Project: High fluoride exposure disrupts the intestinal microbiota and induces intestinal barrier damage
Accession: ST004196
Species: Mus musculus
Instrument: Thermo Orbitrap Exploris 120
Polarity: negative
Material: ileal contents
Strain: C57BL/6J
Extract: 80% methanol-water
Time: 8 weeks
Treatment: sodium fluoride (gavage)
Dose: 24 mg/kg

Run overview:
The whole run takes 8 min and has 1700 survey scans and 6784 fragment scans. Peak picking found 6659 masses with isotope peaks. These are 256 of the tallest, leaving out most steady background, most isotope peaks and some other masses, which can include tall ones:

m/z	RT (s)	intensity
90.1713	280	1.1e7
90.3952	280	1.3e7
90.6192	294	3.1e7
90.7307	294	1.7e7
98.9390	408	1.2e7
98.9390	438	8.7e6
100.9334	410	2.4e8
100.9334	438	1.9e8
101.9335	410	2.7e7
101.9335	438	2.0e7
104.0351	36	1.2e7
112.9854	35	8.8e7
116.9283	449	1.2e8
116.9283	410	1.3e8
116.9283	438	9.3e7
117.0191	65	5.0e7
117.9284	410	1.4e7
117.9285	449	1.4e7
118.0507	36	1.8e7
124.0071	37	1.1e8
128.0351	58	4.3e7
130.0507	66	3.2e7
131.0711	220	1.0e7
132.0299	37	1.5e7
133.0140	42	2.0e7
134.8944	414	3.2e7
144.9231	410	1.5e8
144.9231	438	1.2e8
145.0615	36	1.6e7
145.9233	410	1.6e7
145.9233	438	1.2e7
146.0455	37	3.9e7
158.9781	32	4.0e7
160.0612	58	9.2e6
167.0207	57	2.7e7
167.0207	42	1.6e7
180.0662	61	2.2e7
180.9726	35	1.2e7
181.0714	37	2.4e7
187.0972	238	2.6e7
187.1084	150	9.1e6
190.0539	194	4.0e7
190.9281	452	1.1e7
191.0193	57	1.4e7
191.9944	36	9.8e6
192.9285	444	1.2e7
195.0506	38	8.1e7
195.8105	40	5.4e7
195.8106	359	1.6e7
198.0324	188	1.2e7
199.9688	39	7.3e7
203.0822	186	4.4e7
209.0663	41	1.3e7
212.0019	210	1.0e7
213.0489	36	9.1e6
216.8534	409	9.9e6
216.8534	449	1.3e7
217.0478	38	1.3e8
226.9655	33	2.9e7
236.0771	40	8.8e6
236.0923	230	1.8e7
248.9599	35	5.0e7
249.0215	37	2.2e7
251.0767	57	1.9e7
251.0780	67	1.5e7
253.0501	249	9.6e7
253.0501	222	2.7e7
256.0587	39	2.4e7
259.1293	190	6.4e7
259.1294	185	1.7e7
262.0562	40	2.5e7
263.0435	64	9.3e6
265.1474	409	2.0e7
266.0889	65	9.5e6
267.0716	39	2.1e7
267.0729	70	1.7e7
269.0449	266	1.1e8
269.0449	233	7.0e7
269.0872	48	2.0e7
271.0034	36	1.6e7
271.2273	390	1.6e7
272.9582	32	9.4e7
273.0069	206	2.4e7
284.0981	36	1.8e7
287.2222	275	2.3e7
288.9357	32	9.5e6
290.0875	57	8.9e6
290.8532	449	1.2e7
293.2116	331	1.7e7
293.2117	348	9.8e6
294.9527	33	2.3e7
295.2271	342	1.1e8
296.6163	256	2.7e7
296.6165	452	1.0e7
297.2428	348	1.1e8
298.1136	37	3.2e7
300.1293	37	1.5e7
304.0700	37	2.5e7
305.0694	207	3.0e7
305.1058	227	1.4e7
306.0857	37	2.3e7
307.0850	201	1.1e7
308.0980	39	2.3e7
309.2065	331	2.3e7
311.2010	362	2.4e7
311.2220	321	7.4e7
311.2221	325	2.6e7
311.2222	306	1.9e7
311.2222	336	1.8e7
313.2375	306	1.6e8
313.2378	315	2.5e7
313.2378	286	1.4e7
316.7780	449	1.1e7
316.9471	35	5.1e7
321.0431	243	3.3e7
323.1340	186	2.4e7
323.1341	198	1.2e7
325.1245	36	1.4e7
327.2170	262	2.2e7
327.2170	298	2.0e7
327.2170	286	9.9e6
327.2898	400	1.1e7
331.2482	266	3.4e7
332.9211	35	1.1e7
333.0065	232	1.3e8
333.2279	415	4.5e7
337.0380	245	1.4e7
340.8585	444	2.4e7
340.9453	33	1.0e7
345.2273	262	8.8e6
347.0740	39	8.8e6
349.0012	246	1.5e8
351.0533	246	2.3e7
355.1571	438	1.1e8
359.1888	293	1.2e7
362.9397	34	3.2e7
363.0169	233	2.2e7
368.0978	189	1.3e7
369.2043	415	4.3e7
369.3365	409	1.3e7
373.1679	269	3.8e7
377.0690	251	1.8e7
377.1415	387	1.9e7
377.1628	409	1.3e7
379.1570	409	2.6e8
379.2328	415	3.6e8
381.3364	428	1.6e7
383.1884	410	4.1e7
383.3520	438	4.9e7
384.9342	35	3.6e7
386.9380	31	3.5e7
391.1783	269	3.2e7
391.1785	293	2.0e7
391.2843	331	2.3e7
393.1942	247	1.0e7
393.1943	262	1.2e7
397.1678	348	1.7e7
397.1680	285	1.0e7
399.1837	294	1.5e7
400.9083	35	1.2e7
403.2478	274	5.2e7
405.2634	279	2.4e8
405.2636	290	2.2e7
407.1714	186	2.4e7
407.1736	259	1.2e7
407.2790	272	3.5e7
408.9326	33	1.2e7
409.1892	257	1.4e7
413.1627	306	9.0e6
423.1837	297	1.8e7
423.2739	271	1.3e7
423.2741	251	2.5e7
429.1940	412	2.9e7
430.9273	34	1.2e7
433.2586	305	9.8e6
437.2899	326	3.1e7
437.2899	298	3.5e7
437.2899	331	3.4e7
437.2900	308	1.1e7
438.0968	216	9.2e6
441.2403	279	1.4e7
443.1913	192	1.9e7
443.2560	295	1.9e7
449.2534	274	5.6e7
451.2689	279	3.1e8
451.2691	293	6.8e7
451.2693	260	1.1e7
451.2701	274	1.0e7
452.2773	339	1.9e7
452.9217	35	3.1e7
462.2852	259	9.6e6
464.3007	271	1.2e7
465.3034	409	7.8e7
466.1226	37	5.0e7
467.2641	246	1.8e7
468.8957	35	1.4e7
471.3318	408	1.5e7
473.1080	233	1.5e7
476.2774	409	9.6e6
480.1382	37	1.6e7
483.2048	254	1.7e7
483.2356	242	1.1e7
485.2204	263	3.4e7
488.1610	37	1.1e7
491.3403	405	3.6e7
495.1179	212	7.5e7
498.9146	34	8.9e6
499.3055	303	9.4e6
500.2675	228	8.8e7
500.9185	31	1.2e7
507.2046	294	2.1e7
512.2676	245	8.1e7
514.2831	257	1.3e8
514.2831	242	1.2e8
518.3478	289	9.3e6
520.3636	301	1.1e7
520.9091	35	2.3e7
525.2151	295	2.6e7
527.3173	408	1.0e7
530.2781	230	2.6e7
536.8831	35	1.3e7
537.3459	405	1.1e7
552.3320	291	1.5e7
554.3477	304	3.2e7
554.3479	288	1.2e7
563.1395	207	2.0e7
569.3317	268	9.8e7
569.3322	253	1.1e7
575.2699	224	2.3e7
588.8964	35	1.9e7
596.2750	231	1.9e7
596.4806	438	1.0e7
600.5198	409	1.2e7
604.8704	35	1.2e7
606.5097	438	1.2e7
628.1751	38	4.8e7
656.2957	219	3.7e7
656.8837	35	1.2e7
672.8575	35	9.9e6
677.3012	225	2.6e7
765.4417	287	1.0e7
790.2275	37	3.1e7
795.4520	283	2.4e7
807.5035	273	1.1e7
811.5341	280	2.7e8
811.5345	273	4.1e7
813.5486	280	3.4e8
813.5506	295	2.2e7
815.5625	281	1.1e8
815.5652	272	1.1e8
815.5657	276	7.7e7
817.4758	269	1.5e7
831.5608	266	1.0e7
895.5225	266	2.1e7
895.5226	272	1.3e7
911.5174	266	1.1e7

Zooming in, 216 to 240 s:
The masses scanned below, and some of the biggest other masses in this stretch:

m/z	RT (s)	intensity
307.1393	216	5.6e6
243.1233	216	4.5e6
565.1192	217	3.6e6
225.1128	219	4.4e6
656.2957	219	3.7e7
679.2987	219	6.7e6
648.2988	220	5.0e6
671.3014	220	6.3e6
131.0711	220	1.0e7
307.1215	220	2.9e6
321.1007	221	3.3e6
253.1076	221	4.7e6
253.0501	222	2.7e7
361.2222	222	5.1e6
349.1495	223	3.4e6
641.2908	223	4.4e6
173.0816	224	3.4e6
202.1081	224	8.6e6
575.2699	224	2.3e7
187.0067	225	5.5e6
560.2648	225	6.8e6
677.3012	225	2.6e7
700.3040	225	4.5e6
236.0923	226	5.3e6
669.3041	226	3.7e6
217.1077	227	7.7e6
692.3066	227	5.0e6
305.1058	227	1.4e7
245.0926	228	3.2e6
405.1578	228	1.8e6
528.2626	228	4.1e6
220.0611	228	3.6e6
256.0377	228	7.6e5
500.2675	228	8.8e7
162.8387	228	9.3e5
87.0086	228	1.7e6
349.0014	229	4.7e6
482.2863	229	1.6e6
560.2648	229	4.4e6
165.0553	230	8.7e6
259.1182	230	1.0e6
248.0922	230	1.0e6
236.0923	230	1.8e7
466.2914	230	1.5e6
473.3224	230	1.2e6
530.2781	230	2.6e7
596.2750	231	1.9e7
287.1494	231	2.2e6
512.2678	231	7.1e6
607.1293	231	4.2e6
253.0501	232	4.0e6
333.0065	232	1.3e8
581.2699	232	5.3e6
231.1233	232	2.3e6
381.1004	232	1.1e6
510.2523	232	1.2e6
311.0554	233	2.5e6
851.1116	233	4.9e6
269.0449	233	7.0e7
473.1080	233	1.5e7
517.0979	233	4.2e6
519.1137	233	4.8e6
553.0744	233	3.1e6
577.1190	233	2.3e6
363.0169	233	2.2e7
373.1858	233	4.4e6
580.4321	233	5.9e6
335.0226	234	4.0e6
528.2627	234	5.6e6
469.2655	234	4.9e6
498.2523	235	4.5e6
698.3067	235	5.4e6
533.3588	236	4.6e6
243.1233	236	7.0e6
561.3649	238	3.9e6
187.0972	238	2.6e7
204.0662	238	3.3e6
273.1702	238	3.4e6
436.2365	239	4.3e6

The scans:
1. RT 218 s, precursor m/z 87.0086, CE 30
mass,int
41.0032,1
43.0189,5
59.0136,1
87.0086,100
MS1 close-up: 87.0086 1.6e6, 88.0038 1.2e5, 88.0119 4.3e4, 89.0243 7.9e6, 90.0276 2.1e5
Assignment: The ion is C3H3O3-. Estimated probability 1.00.
Peak assignments:
41.0032: C2HO- loss of CH2O2
43.0189: C2H3O- loss of CO2
59.0136: C2H3O2- loss of CO
87.0086: precursor

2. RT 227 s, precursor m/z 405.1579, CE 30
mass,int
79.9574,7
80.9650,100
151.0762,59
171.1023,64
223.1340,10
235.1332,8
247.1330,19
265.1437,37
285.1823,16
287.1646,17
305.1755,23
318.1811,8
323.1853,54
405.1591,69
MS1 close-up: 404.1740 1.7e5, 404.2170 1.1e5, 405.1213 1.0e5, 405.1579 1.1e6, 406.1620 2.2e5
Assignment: By mass alone: 171.1023 C9H15O3-, 151.0762 C9H11O2-. Tentative formulas, best first: C18H29O8S- 0.41. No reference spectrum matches.

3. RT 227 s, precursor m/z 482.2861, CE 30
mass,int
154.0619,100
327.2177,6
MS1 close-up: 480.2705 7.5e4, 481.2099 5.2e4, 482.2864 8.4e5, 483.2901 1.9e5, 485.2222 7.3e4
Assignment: Ion formula probably C24H40N3O7-. Estimated probability 0.53.
Peak assignments:
154.0619: C6H8N3O2-
327.2177: C18H31O5-

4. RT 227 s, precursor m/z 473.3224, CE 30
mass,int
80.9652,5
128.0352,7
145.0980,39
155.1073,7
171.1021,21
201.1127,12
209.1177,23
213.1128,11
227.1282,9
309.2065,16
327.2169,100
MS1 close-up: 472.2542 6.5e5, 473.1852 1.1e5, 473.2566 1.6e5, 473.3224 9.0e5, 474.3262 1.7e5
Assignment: Tentative formulas, best first: C24H45N2O7- 0.83. If right, neutral C24H46N2O7, [M-H]-. Under C24H45N2O7-: assigned ions: 327.2169 C18H31O5-, 309.2065 C18H29O4-, 227.1282 C12H19O4-, 213.1128 C11H17O4-, 209.1177 C12H17O3-, 201.1127 C10H17O4-, 171.1021 C9H15O3-, 155.1073 C9H15O2-, 145.0980 C6H13N2O2-, 128.0352 C5H6NO3-. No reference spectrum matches.

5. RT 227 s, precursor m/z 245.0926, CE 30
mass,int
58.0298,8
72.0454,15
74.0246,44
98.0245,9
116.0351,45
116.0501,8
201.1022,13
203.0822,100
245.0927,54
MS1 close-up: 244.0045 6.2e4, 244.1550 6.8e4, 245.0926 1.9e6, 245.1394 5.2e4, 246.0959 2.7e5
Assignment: Putatively N-Acetyltryptophan (C13H14N2O3, [M-H]-): CC(=O)NC(Cc1c[nH]c2ccccc12)C(=O)O.
Peak assignments:
58.0298: C2H4NO-
72.0454: C3H6NO-
74.0246: C2H4NO2- glycinate
98.0245: C4H4NO2-
116.0351: C4H6NO3- (*C(NC(C)=O)C(=O)O)
116.0501: C8H6N- (*c1c[nH]c2ccccc12)
201.1022: C12H13N2O- loss of CO2
203.0822: C11H11N2O2- loss of C2H2O
245.0927: precursor

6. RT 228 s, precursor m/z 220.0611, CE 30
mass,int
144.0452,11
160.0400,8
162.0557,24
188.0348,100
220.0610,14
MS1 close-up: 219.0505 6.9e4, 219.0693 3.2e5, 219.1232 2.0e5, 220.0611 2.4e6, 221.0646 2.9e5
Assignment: The ion is C11H10NO4-. Estimated probability 1.00.
Peak assignments:
144.0452: C9H6NO- loss of C2H4O3
160.0400: C9H6NO2- loss of C2H4O2
162.0557: C9H8NO2- loss of C2H2O2
188.0348: C10H6NO3- loss of CH4O
220.0610: precursor

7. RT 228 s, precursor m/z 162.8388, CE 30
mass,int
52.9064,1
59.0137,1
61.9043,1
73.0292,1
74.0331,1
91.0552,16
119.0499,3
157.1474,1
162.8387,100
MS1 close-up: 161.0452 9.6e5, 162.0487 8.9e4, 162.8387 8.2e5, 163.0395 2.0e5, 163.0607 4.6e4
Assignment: No confident formula. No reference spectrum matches.

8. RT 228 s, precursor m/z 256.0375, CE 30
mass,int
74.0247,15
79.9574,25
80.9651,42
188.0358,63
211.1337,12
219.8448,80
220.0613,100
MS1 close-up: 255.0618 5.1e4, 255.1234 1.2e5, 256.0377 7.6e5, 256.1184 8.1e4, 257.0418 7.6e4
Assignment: C11H11ClNO4-; most likely C11H11NO4 as [M+Cl]-. No structure assigned. This ion alone may not settle the call. Estimated probability 0.89.
Peak assignments:
74.0247: C2H4NO2-
188.0358: C10H6NO3-
220.0613: C11H10NO4- loss of HCl

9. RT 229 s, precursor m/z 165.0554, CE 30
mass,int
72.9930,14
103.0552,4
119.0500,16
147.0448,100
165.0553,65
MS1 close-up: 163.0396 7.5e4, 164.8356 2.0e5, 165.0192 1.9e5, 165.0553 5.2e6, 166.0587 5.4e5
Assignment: [M-H]- of 3-phenyllactic acid (C9H10O3); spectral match. O=C(O)C(O)Cc1ccccc1 Alternative with the same formula: Tropic acid (O=C(O)C(CO)c1ccccc1).
Peak assignments:
72.9930: C2HO3- loss of C7H8
103.0552: C8H7- loss of CH2O3
119.0500: C8H7O- loss of CH2O2
147.0448: C9H7O2- loss of H2O
165.0553: precursor

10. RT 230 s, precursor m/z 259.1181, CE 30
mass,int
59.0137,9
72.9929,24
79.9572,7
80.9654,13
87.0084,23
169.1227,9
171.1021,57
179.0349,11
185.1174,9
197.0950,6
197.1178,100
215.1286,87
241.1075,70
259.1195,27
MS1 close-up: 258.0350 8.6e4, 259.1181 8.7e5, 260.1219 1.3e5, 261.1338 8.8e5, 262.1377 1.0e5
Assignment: The ion is C12H19O6-. Estimated probability 1.00.
Peak assignments:
59.0137: C2H3O2-
72.9929: C2HO3-
87.0084: C3H3O3-
169.1227: C10H17O2- loss of C2H2O4
171.1021: C9H15O3- loss of C3H4O3
179.0349: C9H7O4-
185.1174: C10H17O3- loss of C2H2O3
197.1178: C11H17O3- loss of CH2O3
215.1286: C11H19O4- loss of CO2
241.1075: C12H17O5- loss of H2O
259.1195: precursor

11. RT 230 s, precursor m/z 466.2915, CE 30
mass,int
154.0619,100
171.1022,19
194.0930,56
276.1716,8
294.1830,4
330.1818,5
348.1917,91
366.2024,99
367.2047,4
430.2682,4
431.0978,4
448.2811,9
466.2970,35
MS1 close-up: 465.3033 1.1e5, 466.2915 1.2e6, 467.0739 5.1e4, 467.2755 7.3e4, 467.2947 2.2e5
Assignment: Ion formula probably C24H40N3O6-. Estimated probability 0.51.
Peak assignments:
154.0619: C6H8N3O2-
171.1022: C9H15O3-
194.0930: C9H12N3O2-
276.1716: C15H22N3O2-
348.1917: C18H26N3O4-
366.2024: C18H28N3O5-
448.2811: C24H38N3O5- loss of H2O

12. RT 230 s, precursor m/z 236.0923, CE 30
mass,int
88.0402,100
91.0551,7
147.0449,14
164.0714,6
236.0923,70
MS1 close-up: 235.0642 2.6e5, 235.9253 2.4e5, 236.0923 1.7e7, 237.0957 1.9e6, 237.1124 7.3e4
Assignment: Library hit: N-lactoyl-phenylalanine; C12H15NO4; [M-H]-; CC(O)C(=O)NC(Cc1ccccc1)C(=O)O. Isomers are not excluded.
Peak assignments:
88.0402: C3H6NO2-
91.0551: C7H7- (*Cc1ccccc1)
147.0449: C9H7O2- (*C(Cc1ccccc1)C(=O)O)
164.0714: C9H10NO2- (*NC(Cc1ccccc1)C(=O)O)
236.0923: precursor

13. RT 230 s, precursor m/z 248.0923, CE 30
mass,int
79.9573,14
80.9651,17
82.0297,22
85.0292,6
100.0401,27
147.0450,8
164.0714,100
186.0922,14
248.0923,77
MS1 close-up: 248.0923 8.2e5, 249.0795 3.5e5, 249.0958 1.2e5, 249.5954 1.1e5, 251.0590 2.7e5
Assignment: C13H14NO4-; most likely C13H15NO4 as [M-H]-. No structure assigned. Estimated probability 0.97.
Candidates for C13H15NO4 [M-H]-, with the chance of each:
O=C(C=CCO)NC(Cc1ccccc1)C(=O)O (in silico) 0.11
none of these 0.89
Peak assignments:
82.0297: C4H4NO-
85.0292: C4H5O2-
100.0401: C4H6NO2-
147.0450: C9H7O2-
164.0714: C9H10NO2- loss of C4H4O2
186.0922: C12H12NO- loss of CH2O3
248.0923: precursor

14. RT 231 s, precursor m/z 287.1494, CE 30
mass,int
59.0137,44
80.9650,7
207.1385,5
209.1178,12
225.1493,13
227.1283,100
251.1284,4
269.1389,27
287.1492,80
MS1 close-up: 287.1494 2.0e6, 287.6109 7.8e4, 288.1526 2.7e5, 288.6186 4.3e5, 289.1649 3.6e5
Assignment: The ion is C14H23O6-. Estimated probability 1.00.
Peak assignments:
59.0137: C2H3O2-
207.1385: C13H19O2- loss of CH4O4
209.1178: C12H17O3- loss of C2H6O3
225.1493: C13H21O3- loss of CH2O3
227.1283: C12H19O4- loss of C2H4O2
251.1284: C14H19O4- loss of 2 H2O
269.1389: C14H21O5- loss of H2O
287.1492: precursor

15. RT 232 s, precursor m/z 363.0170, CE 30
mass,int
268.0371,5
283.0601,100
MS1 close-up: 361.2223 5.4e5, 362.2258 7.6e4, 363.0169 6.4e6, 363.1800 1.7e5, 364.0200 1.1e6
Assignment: C16H11O8S-; most likely C16H12O8S as [M-H]-. No structure assigned. Estimated probability 0.96.
Peak assignments:
283.0601: C16H11O5- loss of SO3

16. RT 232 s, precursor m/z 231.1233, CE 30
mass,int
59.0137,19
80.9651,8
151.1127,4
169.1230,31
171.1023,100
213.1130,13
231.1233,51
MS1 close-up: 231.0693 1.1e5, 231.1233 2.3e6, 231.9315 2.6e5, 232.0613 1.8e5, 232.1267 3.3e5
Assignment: The ion is C11H19O5-. Estimated probability 1.00.
Peak assignments:
59.0137: C2H3O2-
151.1127: C10H15O- loss of CH4O4
169.1230: C10H17O2- loss of CH2O3
171.1023: C9H15O3- loss of C2H4O2
213.1130: C11H17O4- loss of H2O
231.1233: precursor

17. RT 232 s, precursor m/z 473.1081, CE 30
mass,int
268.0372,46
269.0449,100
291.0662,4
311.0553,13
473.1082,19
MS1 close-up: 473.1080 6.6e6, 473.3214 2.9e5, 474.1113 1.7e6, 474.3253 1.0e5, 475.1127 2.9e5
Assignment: C23H21O11-; most likely C23H22O11 as [M-H]-. No structure assigned. Estimated probability 0.99.
Peak assignments:
268.0372: C15H8O5-•
269.0449: C15H9O5-
291.0662: C18H11O4-
311.0553: C17H11O6-
473.1082: precursor

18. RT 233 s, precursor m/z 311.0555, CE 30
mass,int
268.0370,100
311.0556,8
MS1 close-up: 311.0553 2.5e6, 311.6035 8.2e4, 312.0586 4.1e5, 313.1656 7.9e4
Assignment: Elutes with scan 17, whose fragments include this mass, so it may be a piece broken off in the ion source. From this scan alone: C17H11O6-; most likely C17H12O6 as [M-H]-. No structure assigned. Estimated probability 1.00.
Peak assignments:
268.0370: C15H8O5-•
311.0556: precursor

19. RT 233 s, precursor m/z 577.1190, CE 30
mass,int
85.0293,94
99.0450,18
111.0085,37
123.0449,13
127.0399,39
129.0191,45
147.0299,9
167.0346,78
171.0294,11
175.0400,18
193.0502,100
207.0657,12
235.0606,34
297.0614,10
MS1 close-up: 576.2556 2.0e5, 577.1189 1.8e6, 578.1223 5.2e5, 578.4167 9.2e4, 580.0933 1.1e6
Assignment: C26H25O15-; most likely C26H26O15 as [M-H]-. No structure assigned. Estimated probability 0.99.
Peak assignments:
85.0293: C4H5O2-
99.0450: C5H7O2-
111.0085: C5H3O3-
123.0449: C7H7O2-
127.0399: C6H7O3-
129.0191: C5H5O4-
147.0299: C5H7O5-
167.0346: C8H7O4-
171.0294: C7H7O5-
175.0400: C10H7O3-
193.0502: C10H9O4-
207.0657: C11H11O4-
235.0606: C12H11O5-
297.0614: C13H13O8-

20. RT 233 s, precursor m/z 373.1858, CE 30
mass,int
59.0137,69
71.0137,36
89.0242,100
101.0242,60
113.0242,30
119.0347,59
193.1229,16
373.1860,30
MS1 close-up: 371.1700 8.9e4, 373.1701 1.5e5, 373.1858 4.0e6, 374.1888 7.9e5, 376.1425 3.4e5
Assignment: Neutral formula C18H30O8 ([M-H]-); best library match 2-[2-[(Z)-pent-2-enyl]-3-[3,4,5-trihydroxy-6-(hydroxymethyl)oxan-2-yl]oxycyclopentyl]acetic acid, SMILES CCC=CCC1C(CC(=O)O)CCC1OC1OC(CO)C(O)C(O)C1O. No standard was run, so an isomer is possible.
Peak assignments:
59.0137: C2H3O2-
71.0137: C3H3O2-
89.0242: C3H5O3-
101.0242: C4H5O3-
113.0242: C5H5O3-
119.0347: C4H7O4-
193.1229: C12H17O2-
373.1860: precursor

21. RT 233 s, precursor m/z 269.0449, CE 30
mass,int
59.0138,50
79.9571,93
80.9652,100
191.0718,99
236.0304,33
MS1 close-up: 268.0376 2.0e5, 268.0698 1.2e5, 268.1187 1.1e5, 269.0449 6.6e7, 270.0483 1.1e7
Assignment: The ion is C15H9O5-. Possibly formed in the source. Much of the strong signal is not assigned to this ion.

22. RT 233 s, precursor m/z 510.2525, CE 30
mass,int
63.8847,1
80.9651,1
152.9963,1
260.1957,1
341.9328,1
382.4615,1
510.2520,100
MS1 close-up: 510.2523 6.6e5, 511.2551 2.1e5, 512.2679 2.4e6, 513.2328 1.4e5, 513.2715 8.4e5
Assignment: Ion formula probably C26H40NO7S-. This ion alone may not settle the call.

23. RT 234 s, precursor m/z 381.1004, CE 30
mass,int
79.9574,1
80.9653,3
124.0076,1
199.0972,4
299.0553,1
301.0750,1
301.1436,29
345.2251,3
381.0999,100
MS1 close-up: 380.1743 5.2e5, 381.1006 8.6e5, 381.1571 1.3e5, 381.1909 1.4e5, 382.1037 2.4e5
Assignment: C18H21O7S-; most likely C18H22O7S as [M-H]-. No structure assigned. Estimated probability 0.87.
Peak assignments:
80.9653: HO3S-
199.0972: C10H15O4-
299.0553: C16H11O6-
301.0750: C13H17O6S- loss of C5H4O
301.1436: C18H21O4- loss of SO3
381.0999: precursor

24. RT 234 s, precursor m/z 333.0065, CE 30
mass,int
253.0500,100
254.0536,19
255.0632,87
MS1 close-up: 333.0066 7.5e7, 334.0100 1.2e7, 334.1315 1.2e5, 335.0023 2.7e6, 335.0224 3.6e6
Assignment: C15H9O7S-; most likely C15H10O7S as [M-H]-. No structure assigned. Much of the strong signal is not assigned to this ion.

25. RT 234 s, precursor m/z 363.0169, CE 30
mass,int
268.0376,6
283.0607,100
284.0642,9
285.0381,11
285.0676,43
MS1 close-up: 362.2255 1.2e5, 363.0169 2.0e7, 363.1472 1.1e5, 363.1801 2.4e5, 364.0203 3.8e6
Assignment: C16H11O8S-; most likely C16H12O8S as [M-H]-. No structure assigned. Estimated probability 0.78.
Peak assignments:
283.0607: C16H11O5- loss of SO3

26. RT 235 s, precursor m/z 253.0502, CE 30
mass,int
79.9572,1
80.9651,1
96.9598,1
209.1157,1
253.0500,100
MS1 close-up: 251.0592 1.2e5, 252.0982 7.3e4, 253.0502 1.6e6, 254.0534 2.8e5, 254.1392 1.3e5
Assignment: Elutes with scan 24, which has this ion among its fragments, so it may be a piece formed before the scan. Going by this scan only: Ion formula probably C15H9O4-.

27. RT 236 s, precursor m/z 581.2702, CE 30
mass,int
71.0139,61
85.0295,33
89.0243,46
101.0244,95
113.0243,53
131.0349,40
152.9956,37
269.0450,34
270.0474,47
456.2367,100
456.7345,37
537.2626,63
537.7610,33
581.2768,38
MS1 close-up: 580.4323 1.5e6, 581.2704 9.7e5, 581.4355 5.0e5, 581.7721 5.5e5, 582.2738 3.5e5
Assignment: Likely multiply charged ion. This ion alone may not settle the call. Estimated probability 0.90. The spectrum may be mixed.

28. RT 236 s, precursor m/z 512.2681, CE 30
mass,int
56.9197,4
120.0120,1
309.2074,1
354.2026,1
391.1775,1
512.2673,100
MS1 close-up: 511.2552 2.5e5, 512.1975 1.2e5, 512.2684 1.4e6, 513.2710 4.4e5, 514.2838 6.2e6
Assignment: Ion formula probably C26H42NO7S-. This ion alone may not settle the call.

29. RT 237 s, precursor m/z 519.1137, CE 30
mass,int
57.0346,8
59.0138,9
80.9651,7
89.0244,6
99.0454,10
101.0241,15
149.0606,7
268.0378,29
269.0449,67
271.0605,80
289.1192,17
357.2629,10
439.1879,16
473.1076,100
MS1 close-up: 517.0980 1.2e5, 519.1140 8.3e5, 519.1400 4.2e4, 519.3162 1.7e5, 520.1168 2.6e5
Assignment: Comes out with scan 17, and together they fit one molecule, C23H22O11, as [M-H]- there and [M+HCOO]- here. So this ion is probably C24H23O13-.
Peak assignments:
57.0346: C3H5O-
59.0138: C2H3O2-
89.0244: C3H5O3-
99.0454: C5H7O2-
101.0241: C4H5O3-
149.0606: C9H9O2-
268.0378: C15H8O5-•
269.0449: C15H9O5-
271.0605: C15H11O5-
473.1076: C23H21O11- loss of CH2O2

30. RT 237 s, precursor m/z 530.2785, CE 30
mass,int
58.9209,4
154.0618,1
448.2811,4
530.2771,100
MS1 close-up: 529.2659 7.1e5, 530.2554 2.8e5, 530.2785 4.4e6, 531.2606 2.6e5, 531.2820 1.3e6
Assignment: Ion formula probably C26H44NO8S-. A better scan would help confirm this.

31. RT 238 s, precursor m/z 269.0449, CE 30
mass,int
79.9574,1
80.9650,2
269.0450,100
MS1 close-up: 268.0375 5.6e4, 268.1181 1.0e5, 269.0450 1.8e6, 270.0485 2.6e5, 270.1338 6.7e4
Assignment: The ion is C15H9O5-. Possibly formed in the source.

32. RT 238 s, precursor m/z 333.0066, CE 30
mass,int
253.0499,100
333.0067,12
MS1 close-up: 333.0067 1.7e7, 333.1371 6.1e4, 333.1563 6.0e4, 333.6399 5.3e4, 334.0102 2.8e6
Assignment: C15H9O7S-; most likely C15H10O7S as [M-H]-. No structure assigned. Estimated probability 0.99.
Candidates for C15H10O7S [M-H]-, with the chance of each:
Daidzein 4'-sulfate, O=c1c(-c2ccc(OS(=O)(=O)O)cc2)coc2cc(O)ccc12 0.10
[3-(4-hydroxyphenyl)-4-oxochromen-7-yl] hydrogen sulfate, O=c1c(-c2ccc(O)cc2)coc2cc(OS(=O)(=O)O)ccc12 0.03
none of these 0.87
Peak assignments:
253.0499: C15H9O4- loss of SO3
333.0067: precursor

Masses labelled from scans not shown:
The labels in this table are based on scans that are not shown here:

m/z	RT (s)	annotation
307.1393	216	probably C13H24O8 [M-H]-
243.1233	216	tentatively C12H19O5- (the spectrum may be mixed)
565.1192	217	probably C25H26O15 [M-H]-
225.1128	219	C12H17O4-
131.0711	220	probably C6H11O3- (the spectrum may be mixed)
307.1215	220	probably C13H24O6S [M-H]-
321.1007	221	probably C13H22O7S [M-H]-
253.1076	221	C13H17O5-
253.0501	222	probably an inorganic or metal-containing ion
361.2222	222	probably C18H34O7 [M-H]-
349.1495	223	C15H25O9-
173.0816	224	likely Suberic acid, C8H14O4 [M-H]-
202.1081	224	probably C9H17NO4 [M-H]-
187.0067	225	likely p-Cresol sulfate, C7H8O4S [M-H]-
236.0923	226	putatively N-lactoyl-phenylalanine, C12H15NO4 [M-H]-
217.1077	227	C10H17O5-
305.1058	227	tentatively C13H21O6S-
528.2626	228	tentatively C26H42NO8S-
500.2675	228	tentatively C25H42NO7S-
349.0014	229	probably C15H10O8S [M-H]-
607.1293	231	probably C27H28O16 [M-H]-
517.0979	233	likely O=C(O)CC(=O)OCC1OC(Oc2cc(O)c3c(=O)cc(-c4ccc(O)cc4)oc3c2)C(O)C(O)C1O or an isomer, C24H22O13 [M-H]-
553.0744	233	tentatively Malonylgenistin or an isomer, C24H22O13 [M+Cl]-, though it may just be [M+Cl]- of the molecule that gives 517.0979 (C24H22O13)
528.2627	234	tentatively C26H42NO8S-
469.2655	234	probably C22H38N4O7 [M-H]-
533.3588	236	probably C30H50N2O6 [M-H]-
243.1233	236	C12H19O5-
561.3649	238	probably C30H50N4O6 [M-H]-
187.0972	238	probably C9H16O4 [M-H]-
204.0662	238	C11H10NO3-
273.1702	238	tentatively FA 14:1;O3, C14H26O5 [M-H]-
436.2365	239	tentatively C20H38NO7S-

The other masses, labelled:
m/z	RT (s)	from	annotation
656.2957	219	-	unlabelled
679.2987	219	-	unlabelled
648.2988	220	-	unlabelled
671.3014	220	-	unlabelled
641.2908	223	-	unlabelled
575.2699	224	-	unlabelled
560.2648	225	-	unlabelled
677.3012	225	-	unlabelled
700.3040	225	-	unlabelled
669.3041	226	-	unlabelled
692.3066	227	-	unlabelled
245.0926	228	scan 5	putatively N-Acetyltryptophan, C13H14N2O3 [M-H]-
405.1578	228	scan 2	unlabelled
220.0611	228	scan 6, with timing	probably [M-H]- of the molecule that gives 256.0377 (C11H11NO4)
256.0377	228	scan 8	probably C11H11NO4 [M+Cl]-
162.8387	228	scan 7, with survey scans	probably an isotope peak of 160.8416
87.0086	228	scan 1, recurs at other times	C3H3O3- (perhaps background, or a peak's tail)
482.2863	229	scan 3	tentatively C24H40N3O7-
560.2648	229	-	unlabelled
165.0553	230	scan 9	putatively 3-phenyllactic acid or an isomer, C9H10O3 [M-H]-
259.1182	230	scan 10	C12H19O6-
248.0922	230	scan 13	probably C13H15NO4 [M-H]-
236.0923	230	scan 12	putatively N-lactoyl-phenylalanine, C12H15NO4 [M-H]-
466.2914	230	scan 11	tentatively C24H40N3O6-
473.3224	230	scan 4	unlabelled
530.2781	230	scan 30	tentatively C26H44NO8S-
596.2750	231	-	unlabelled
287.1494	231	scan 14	C14H23O6-
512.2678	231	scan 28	tentatively C26H42NO7S-
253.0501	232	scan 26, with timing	C15H9O4-, probably an in-source fragment of the molecule that gives 333.0065 (C15H10O7S)
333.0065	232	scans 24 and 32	probably C15H10O7S [M-H]- (the spectrum may be mixed)
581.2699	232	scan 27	probably a multiply charged ion
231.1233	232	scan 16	C11H19O5-
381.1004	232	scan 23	probably C18H22O7S [M-H]-
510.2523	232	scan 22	tentatively C26H40NO7S-
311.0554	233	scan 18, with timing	C17H11O6-, probably an in-source fragment of the molecule that gives 473.1080 (C23H22O11)
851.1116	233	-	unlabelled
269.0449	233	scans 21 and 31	probably C15H9O5- (the spectrum may be mixed)
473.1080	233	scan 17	probably C23H22O11 [M-H]-
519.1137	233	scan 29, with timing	probably [M+HCOO]- of the molecule that gives 473.1080 (C23H22O11)
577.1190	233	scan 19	probably C26H26O15 [M-H]-
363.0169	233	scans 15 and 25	probably C16H12O8S [M-H]-
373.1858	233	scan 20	putatively 2-[2-[(Z)-pent-2-enyl]-3-[3,4,5-trihydroxy-6-(hydroxymethyl)oxan-2-yl]oxycyclopentyl]acetic acid or an isomer, C18H30O8 [M-H]-
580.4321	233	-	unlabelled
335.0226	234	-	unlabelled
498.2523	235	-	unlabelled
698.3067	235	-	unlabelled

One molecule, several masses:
- At 228 s, 2 masses probably come from one molecule, C11H11NO4: 256.0377 [M+Cl]- and 220.0611 [M-H]-.
- At 232 s, 2 masses probably come from one molecule, C15H10O7S: 333.0065 [M-H]- and 253.0501 fragment.
- At 233 s, 3 masses probably come from one molecule, C23H22O11: 473.1080 [M-H]-, 519.1137 [M+HCOO]- and 311.0554 fragment.